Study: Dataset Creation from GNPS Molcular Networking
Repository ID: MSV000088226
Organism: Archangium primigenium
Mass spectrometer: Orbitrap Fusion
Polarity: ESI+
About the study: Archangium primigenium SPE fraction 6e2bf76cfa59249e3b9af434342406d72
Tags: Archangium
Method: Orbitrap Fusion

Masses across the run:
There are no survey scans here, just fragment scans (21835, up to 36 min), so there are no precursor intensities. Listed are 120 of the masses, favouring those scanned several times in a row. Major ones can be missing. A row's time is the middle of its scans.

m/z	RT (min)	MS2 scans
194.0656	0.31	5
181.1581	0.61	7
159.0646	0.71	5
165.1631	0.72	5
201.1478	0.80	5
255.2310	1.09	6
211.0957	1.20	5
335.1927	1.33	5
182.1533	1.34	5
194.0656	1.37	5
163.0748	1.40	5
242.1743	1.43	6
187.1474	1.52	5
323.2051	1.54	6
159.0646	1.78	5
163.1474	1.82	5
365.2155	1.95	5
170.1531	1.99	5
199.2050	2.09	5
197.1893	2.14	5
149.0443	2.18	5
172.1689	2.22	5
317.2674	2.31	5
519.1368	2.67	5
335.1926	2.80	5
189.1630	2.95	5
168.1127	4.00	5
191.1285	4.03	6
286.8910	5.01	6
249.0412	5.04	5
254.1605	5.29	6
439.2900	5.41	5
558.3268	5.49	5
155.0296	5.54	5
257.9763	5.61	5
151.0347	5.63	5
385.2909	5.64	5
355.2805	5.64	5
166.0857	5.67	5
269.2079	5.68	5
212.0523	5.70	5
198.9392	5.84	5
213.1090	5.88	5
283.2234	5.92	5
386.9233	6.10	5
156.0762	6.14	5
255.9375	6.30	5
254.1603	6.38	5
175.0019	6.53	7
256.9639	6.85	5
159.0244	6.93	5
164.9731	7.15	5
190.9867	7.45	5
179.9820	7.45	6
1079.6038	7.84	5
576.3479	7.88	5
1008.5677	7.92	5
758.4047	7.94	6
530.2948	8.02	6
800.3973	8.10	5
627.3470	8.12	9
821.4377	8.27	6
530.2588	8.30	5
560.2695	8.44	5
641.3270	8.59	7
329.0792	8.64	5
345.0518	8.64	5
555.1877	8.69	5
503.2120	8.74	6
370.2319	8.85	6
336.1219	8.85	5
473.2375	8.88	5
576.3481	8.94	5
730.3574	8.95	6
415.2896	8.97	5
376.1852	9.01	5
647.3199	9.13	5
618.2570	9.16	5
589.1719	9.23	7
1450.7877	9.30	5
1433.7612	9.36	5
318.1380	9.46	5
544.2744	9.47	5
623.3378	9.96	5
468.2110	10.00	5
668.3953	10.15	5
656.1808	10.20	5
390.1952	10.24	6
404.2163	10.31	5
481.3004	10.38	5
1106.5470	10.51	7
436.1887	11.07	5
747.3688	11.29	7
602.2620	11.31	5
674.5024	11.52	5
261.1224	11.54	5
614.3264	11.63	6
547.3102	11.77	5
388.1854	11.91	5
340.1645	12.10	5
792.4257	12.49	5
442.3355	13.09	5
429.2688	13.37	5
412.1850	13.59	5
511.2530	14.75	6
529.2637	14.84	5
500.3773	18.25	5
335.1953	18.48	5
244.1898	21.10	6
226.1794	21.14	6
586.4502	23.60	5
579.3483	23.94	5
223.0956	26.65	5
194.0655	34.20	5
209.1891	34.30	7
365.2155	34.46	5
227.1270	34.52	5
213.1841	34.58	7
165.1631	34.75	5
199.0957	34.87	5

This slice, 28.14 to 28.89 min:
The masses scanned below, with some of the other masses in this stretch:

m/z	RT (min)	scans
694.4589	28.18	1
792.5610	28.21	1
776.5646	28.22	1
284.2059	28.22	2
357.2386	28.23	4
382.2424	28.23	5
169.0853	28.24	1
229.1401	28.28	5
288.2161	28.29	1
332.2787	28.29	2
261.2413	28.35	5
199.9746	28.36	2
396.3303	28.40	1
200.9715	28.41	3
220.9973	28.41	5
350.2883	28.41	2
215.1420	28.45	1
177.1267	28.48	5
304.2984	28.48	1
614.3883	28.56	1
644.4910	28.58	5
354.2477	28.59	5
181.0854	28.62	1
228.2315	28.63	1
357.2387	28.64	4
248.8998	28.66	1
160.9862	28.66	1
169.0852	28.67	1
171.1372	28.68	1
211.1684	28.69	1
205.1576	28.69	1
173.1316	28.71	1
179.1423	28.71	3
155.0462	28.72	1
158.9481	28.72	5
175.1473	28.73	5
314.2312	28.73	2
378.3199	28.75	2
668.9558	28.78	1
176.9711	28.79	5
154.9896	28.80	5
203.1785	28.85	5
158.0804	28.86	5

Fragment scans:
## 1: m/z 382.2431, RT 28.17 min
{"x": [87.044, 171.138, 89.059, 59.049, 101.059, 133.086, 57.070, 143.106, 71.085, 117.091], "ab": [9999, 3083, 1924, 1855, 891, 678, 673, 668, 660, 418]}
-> By mass alone: 171.138 C10H19O2+, 143.106 C8H15O2+, 133.086 C6H13O3+, 101.059 C5H9O2+, 89.059 C4H9O2+, 87.044 C4H7O2+, 71.085 C5H11+, 59.049 C3H7O+, 57.070 C4H9+. Commonly read as 89.059 (polyethylene glycol unit), though other structures fit. Ranked ion formulas (unconfirmed): C17H36NO8+ 0.10. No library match.

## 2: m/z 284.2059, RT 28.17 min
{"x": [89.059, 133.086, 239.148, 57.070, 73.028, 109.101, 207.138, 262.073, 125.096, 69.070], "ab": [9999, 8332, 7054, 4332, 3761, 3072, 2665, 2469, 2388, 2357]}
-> Ion formula probably C12H30NO6+. This spectrum alone may not be enough to confirm it. (p = 0.72).
Annotated peaks:
  239.148 C10H23O6+
  133.086 C6H13O3+
  125.096 C8H13O+
  109.101 C8H13+
  89.059 C4H9O2+
  73.028 C3H5O2+
  69.070 C5H9+
  57.070 C4H9+
Structure candidates for C12H26O6 [M+NH4]+, most likely first:
  3,6,9,12,15-Pentaoxaheptadecan-1-ol, CCOCCOCCOCCOCCOCCO (0.34)
  not listed (0.66)

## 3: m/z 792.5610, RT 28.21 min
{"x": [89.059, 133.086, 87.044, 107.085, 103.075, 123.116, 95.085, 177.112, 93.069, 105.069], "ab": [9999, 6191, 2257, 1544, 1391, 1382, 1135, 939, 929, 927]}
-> By mass alone: 133.086 C6H13O3+, 123.116 C9H15+, 107.085 C8H11+, 105.069 C8H9+, 103.075 C5H11O2+, 95.085 C7H11+, 93.069 C7H9+, 89.059 C4H9O2+, 87.044 C4H7O2+. Commonly read as 133.086 (polyethylene glycol unit), 89.059 (polyethylene glycol unit), though other structures fit. Formula: undetermined. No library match.

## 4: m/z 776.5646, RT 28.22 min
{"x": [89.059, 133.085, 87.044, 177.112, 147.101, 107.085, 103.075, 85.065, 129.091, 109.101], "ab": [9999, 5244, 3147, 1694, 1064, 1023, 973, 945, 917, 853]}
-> By mass alone: 147.101 C7H15O3+, 133.085 C6H13O3+, 129.091 C7H13O2+, 109.101 C8H13+, 107.085 C8H11+, 103.075 C5H11O2+, 89.059 C4H9O2+, 87.044 C4H7O2+, 85.065 C5H9O+. Commonly read as 133.085 (polyethylene glycol unit), 89.059 (polyethylene glycol unit), though other structures fit. Formula: undetermined. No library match.

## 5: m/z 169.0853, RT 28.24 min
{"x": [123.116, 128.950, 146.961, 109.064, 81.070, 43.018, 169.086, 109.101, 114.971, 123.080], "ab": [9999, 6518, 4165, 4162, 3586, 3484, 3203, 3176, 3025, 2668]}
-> C9H13O3+; most likely C9H12O3 as [M+H]+. No structure assigned. (p = 0.96).
Annotated peaks:
  169.086 C9H13O3+ precursor
  123.080 C8H11O+
  109.064 C7H9O+
  81.070 C6H9+
  43.018 C2H3O+

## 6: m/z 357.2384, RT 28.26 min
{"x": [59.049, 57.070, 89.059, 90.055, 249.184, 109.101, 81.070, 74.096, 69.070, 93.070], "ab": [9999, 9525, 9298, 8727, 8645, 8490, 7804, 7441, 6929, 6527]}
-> [M+K]+ of C18H38O4; probably Triethylene Glycol Monododecyl Ether, CCCCCCCCCCCCOCCOCCOCCO or a near isomer. This ion alone may not settle the call. (p = 0.77).
Annotated peaks:
  109.101 C8H13+
  93.070 C7H9+
  81.070 C6H9+
  69.070 C5H9+
  59.049 C3H7O+
  57.070 C4H9+

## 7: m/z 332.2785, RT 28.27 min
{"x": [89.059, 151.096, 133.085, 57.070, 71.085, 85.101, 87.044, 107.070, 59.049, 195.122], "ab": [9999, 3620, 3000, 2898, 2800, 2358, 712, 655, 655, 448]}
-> Ranked ion formulas (unconfirmed): C18H38NO4+ 0.82. The first would be C18H34O4 as [M+NH4]+. If C18H38NO4+: assigned product ions: 151.096 C6H15O4+, 107.070 C4H11O3+, 87.044 C4H7O2+, 85.101 C6H13+, 71.085 C5H11+, 59.049 C3H7O+, 57.070 C4H9+. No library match.

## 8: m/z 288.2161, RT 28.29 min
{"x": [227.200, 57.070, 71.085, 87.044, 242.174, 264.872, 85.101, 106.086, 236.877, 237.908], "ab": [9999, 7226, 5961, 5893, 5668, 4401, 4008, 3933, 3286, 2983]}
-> Ion formula probably C15H30NO4+. (p = 0.75).
Annotated peaks:
  242.174 C13H24NO3+
  227.200 C14H27O2+
  106.086 C4H12NO2+
  87.044 C4H7O2+
  85.101 C6H13+
  71.085 C5H11+
  57.070 C4H9+

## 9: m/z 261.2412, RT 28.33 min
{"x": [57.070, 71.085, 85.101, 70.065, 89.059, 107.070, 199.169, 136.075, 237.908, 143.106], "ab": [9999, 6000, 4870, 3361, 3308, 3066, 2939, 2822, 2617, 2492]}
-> By mass alone: 107.070 C4H11O3+, 89.059 C4H9O2+, 85.101 C6H13+, 71.085 C5H11+, 57.070 C4H9+. Commonly read as 89.059 (polyethylene glycol unit), though other structures fit. Formula: undetermined. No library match.

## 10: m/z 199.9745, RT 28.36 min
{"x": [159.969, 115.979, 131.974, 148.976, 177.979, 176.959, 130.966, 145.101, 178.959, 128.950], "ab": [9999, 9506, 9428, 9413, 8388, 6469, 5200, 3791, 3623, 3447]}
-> Likely inorganic or metal-containing ion. (p = 0.80)

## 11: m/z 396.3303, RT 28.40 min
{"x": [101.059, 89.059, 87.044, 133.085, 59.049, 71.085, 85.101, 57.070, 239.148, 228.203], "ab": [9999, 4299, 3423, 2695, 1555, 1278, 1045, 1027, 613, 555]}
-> C20H46NO6+; most likely C20H42O6 as [M+NH4]+. No structure assigned. (p = 0.87). Class: Organooxygen compounds.
Annotated peaks:
  239.148 C10H23O6+
  133.085 C6H13O3+
  101.059 C5H9O2+
  89.059 C4H9O2+
  87.044 C4H7O2+
  85.101 C6H13+
  71.085 C5H11+
  59.049 C3H7O+
  57.070 C4H9+
Structure candidates for C20H42O6 [M+NH4]+, most likely first:
  2-[2-[2-[2-(2-decoxyethoxy)ethoxy]ethoxy]ethoxy]ethanol, CCCCCCCCCCOCCOCCOCCOCCOCCO (0.20)
  CCCCCCCCC(C)OCCOCCOCCOCCOCCO (0.06)
  CCCCCCC(C)CCOCCOCCOCCOCCOCCO (0.03)
  not listed (0.71)

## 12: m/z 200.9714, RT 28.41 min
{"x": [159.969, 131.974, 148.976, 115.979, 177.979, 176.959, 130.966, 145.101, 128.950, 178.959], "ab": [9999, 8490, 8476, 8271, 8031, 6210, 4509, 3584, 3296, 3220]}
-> Likely inorganic or metal-containing ion. (p = 0.80)

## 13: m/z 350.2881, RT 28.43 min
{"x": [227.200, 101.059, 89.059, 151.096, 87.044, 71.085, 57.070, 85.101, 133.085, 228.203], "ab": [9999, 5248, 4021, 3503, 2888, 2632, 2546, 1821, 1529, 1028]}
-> C18H40NO5+; most likely C18H36O5 as [M+NH4]+. No structure assigned. (p = 0.91).
Annotated peaks:
  151.096 C6H15O4+
  101.059 C5H9O2+
  87.044 C4H7O2+
  85.101 C6H13+
  71.085 C5H11+
  57.070 C4H9+
Structure candidates for C18H36O5 [M+NH4]+, most likely first:
  2-[2-(2-hydroxyethoxy)ethoxy]ethyl dodecanoate, CCCCCCCCCCCC(=O)OCCOCCOCCO (0.23)
  not listed (0.77)

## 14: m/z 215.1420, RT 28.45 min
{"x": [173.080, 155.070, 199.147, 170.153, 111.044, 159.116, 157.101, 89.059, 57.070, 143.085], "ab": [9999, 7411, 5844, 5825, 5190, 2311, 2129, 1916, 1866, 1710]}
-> Ion formula C15H19O+; adduct and structure open. This ion alone may not settle the call. Much of the strong signal is not assigned to this ion.

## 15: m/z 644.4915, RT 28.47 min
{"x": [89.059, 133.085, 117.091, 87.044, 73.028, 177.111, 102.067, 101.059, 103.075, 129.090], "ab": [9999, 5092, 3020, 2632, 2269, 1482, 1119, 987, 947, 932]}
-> Tentatively CCCCCCCCCCCCOCCOCCOCCOCCOCCOCCOCCOCCOCCOCCO or a related isomer (C32H66O11, [M+NH4]+). (p = 0.65).
Annotated peaks:
  177.111 C8H17O4+
  133.085 C6H13O3+
  129.090 C7H13O2+
  117.091 C6H13O2+
  103.075 C5H11O2+
  101.059 C5H9O2+
  89.059 C4H9O2+
  87.044 C4H7O2+
  73.028 C3H5O2+

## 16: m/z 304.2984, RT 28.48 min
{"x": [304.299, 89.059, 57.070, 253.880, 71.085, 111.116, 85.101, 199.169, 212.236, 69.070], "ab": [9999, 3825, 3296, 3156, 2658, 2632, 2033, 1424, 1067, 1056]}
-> Ion formula C21H38N+; adduct and structure open.

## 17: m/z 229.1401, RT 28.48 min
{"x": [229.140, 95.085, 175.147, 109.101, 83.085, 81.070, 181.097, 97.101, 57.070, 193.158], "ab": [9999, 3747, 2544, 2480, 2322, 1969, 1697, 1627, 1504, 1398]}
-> C10H22NaO4+; most likely C10H22O4 as [M+Na]+. No structure assigned. (p = 0.92). Class: Organooxygen compounds. This ion alone may not settle the call.
Annotated peaks:
  229.140 C10H22NaO4+ precursor
  109.101 C8H13+
  97.101 C7H13+
  95.085 C7H11+
  83.085 C6H11+
  81.070 C6H9+
  57.070 C4H9+

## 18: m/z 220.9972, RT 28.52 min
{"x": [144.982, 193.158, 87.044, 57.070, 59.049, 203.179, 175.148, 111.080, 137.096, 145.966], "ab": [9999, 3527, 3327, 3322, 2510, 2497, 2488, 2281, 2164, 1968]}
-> Neutral losses: C2H5NO2 to 145.966. Formula: undetermined. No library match.

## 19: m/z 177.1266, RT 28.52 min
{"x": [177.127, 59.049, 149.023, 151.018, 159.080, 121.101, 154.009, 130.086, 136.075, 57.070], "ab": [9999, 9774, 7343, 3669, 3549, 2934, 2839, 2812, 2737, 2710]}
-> C12H17O+; most likely C12H16O as [M+H]+. No structure assigned.

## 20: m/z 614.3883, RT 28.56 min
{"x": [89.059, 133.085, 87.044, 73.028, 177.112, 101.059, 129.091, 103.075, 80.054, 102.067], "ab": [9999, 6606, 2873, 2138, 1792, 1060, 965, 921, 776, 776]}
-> By mass alone: 133.085 C6H13O3+, 129.091 C7H13O2+, 103.075 C5H11O2+, 101.059 C5H9O2+, 89.059 C4H9O2+, 87.044 C4H7O2+, 73.028 C3H5O2+. Commonly read as 133.085 (polyethylene glycol unit), 89.059 (polyethylene glycol unit), though other structures fit. Ranked ion formulas (unconfirmed): C32H56NO10+ 0.44. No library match.

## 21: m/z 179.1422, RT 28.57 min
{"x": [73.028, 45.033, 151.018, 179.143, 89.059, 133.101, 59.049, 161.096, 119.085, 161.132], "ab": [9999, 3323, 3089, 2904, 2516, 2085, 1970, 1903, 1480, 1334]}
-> C12H19O+; most likely C12H18O as [M+H]+. No structure assigned.

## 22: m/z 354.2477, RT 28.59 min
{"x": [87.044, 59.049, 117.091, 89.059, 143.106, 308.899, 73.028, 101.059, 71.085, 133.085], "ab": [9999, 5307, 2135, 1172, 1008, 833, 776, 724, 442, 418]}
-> C16H36NO7+; most likely C16H32O7 as [M+NH4]+. No structure assigned. (p = 0.70).
Annotated peaks:
  143.106 C8H15O2+
  133.085 C6H13O3+
  117.091 C6H13O2+
  101.059 C5H9O2+
  89.059 C4H9O2+
  87.044 C4H7O2+
  73.028 C3H5O2+
  71.085 C5H11+
  59.049 C3H7O+

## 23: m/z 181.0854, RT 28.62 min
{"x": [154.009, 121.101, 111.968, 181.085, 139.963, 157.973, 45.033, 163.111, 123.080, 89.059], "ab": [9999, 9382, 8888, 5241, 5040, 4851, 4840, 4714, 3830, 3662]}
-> C10H13O3+; most likely C10H12O3 as [M+H]+. No structure assigned.

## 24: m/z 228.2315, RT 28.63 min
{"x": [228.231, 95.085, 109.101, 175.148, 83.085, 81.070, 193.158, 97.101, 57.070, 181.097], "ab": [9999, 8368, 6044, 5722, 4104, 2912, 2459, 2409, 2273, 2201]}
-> Ion formula C14H30NO+; adduct and structure open. (p = 0.97).
Annotated peaks:
  228.231 C14H30NO+ precursor
  109.101 C8H13+
  97.101 C7H13+
  95.085 C7H11+
  83.085 C6H11+
  81.070 C6H9+
  57.070 C4H9+

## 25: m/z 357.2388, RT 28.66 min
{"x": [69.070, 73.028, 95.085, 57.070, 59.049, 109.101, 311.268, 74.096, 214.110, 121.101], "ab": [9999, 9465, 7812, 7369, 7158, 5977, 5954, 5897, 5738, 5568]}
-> Ion formula probably C18H38KO4+. This ion alone may not settle the call. (p = 0.57).
Annotated peaks:
  121.101 C9H13+
  109.101 C8H13+
  95.085 C7H11+
  73.028 C3H5O2+
  69.070 C5H9+
  59.049 C3H7O+
  57.070 C4H9+

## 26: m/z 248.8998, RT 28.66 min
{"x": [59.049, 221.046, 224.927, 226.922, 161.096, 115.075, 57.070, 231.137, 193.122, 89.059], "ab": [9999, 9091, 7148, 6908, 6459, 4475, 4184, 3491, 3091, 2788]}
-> Formula: undetermined. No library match.

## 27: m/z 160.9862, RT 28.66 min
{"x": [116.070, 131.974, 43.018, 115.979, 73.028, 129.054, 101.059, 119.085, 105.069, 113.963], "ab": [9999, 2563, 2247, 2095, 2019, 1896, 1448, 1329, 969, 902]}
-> Formula: undetermined. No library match.

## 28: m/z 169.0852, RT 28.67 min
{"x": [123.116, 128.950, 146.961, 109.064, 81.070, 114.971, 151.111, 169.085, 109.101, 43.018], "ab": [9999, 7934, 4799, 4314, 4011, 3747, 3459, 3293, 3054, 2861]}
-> C9H13O3+; most likely C9H12O3 as [M+H]+. No structure assigned. (p = 0.96).
Annotated peaks:
  169.085 C9H13O3+ precursor
  109.064 C7H9O+
  81.070 C6H9+
  43.018 C2H3O+

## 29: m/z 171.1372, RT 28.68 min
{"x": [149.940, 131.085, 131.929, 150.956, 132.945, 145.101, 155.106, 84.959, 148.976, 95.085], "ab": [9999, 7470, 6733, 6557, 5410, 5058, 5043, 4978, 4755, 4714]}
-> Ion formula probably C10H19O2+. Much of the strong signal is not assigned to this ion.

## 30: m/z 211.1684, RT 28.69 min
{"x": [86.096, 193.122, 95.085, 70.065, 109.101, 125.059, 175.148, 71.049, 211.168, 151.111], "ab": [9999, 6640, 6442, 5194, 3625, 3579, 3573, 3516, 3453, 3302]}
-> Neutral losses: 2 H2O to 175.148. By mass alone: 151.111 C10H15O+, 125.059 C7H9O2+, 109.101 C8H13+, 95.085 C7H11+, 71.049 C4H7O+. Formula: undetermined. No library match.

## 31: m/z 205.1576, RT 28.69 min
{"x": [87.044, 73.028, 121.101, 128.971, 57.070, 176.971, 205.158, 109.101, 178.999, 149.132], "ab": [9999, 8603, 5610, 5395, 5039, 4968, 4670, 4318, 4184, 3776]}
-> Ion formula C14H21O+; adduct and structure open.

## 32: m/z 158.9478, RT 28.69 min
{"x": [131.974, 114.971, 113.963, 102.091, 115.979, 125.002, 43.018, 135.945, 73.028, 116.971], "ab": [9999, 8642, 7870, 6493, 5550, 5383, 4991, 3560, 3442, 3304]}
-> Probably not a sample metabolite as such: iron adduct ion, FeC2H3N2O3+. (p = 0.97)

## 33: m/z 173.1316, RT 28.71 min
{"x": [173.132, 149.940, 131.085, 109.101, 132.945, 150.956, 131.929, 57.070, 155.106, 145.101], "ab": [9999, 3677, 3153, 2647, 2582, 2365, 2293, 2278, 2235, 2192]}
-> Ion formula probably C13H17+. This spectrum alone may not be enough to confirm it.

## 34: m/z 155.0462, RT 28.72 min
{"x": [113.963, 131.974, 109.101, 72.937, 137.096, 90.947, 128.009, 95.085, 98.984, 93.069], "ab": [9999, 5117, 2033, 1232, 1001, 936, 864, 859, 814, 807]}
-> Ion formula probably C4H12O4P+. This spectrum alone may not be enough to confirm it. Much of the strong signal is not assigned to this ion.

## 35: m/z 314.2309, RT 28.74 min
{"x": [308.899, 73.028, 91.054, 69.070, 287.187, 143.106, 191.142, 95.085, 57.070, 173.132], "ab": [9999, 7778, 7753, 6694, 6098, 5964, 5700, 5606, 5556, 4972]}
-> C17H32NO4+; most likely C17H28O4 as [M+NH4]+. No structure assigned. (p = 0.88).
Annotated peaks:
  143.106 C8H15O2+
  95.085 C7H11+
  91.054 C7H7+
  73.028 C3H5O2+
  69.070 C5H9+
  57.070 C4H9+

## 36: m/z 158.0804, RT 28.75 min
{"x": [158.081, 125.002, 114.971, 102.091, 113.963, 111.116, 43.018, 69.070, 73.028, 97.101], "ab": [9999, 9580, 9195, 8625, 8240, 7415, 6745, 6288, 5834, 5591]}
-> Ion formula probably C7H12NO3+. This spectrum alone may not be enough to confirm it.

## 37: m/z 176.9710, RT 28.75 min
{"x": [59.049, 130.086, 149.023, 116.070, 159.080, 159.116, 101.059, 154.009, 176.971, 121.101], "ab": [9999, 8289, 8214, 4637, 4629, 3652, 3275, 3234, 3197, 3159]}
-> Formula: undetermined. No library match.

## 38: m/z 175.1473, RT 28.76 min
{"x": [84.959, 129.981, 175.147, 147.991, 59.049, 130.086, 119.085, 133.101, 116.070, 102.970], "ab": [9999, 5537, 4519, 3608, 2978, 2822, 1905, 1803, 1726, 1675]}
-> Ion formula probably C13H19+. This spectrum alone may not be enough to confirm it. Much of the strong signal is not assigned to this ion.

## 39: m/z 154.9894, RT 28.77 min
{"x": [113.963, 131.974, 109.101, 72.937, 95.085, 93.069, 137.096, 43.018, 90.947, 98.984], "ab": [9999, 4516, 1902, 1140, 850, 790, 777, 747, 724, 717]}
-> Probably not a sample metabolite as such: iron adduct ion, FeC4H7N2O+. (p = 0.92)

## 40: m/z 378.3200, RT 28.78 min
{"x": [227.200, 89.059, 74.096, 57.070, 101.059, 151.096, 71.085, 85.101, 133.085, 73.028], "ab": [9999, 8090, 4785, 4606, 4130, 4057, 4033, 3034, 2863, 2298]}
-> Ion formula probably C20H44NO5+. (p = 0.79).
Annotated peaks:
  151.096 C6H15O4+
  101.059 C5H9O2+
  85.101 C6H13+
  73.028 C3H5O2+
  71.085 C5H11+
  57.070 C4H9+

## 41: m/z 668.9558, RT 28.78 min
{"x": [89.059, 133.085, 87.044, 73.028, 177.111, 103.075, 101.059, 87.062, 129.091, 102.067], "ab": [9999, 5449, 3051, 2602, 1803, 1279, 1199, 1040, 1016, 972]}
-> By mass alone: 133.085 C6H13O3+, 129.091 C7H13O2+, 103.075 C5H11O2+, 101.059 C5H9O2+, 89.059 C4H9O2+, 87.044 C4H7O2+, 73.028 C3H5O2+. Commonly read as 133.085 (polyethylene glycol unit), 89.059 (polyethylene glycol unit), though other structures fit. Formula: undetermined. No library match.

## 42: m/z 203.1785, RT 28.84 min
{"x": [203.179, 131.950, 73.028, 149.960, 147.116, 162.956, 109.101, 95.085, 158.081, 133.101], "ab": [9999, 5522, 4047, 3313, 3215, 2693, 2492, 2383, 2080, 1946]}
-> Ion formula C15H23+; adduct and structure open.

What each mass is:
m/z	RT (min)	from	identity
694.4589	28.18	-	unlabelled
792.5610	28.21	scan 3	unlabelled
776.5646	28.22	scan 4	unlabelled
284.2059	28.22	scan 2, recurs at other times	tentatively C12H30NO6+ (perhaps background, or a peak's tail)
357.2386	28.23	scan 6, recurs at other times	likely Triethylene Glycol Monododecyl Ether or an isomer, C18H38O4 [M+K]+, usually a lab contaminant (perhaps background, or a peak's tail)
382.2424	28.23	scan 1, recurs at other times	unlabelled (perhaps background, or a peak's tail)
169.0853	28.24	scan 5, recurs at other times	probably C9H12O3 [M+H]+ (perhaps background, or a peak's tail)
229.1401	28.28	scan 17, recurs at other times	probably C10H22O4 [M+Na]+ (perhaps background, or a peak's tail)
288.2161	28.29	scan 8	tentatively C15H30NO4+
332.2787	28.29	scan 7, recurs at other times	unlabelled (perhaps background, or a peak's tail)
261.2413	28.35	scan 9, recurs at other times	unlabelled (perhaps background, or a peak's tail)
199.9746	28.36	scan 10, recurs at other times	probably an inorganic or metal-containing ion (perhaps background, or a peak's tail)
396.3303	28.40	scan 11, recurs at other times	probably C20H42O6 [M+NH4]+ (perhaps background, or a peak's tail)
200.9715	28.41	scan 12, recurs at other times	probably an inorganic or metal-containing ion (perhaps background, or a peak's tail)
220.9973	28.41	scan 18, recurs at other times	unlabelled (perhaps background, or a peak's tail)
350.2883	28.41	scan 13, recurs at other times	probably C18H36O5 [M+NH4]+ (perhaps background, or a peak's tail)
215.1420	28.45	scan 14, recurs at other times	probably C15H19O+ (the spectrum may be mixed) (perhaps background, or a peak's tail)
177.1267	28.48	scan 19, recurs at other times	probably C12H16O [M+H]+ (perhaps background, or a peak's tail)
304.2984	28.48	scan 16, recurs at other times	probably C21H38N+ (perhaps background, or a peak's tail)
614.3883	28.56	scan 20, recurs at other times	unlabelled (perhaps background, or a peak's tail)
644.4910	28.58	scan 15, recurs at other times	tentatively CCCCCCCCCCCCOCCOCCOCCOCCOCCOCCOCCOCCOCCOCCO or an isomer, C32H66O11 [M+NH4]+, usually a lab contaminant (perhaps background, or a peak's tail)
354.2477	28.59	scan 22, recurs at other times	probably C16H32O7 [M+NH4]+ (perhaps background, or a peak's tail)
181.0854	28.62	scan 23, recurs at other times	probably C10H12O3 [M+H]+ (perhaps background, or a peak's tail)
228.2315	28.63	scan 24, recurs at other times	C14H30NO+ (perhaps background, or a peak's tail)
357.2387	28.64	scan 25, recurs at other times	tentatively C18H38KO4+ (perhaps background, or a peak's tail)
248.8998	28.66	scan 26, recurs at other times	unlabelled (perhaps background, or a peak's tail)
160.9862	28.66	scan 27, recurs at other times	unlabelled (perhaps background, or a peak's tail)
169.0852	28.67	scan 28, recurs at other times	probably C9H12O3 [M+H]+ (perhaps background, or a peak's tail)
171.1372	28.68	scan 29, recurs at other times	tentatively C10H19O2+ (the spectrum may be mixed) (perhaps background, or a peak's tail)
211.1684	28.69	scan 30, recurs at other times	unlabelled (perhaps background, or a peak's tail)
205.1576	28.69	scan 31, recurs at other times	probably C14H21O+ (perhaps background, or a peak's tail)
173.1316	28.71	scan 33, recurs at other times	tentatively C13H17+ (perhaps background, or a peak's tail)
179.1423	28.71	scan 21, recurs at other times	probably C12H18O [M+H]+ (perhaps background, or a peak's tail)
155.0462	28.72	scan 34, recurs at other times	tentatively C4H12O4P+ (the spectrum may be mixed) (perhaps background, or a peak's tail)
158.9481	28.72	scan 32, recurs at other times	probably an iron adduct ion (perhaps background, or a peak's tail)
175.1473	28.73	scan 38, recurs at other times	tentatively C13H19+ (the spectrum may be mixed) (perhaps background, or a peak's tail)
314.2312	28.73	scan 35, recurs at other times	probably C17H28O4 [M+NH4]+ (perhaps background, or a peak's tail)
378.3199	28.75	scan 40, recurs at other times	tentatively C20H44NO5+ (perhaps background, or a peak's tail)
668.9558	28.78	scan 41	unlabelled
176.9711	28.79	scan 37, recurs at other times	unlabelled (perhaps background, or a peak's tail)
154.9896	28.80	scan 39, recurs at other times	probably an iron adduct ion (perhaps background, or a peak's tail)
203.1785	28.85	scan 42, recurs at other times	probably C15H23+ (perhaps background, or a peak's tail)
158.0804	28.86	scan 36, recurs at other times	tentatively C7H12NO3+ (perhaps background, or a peak's tail)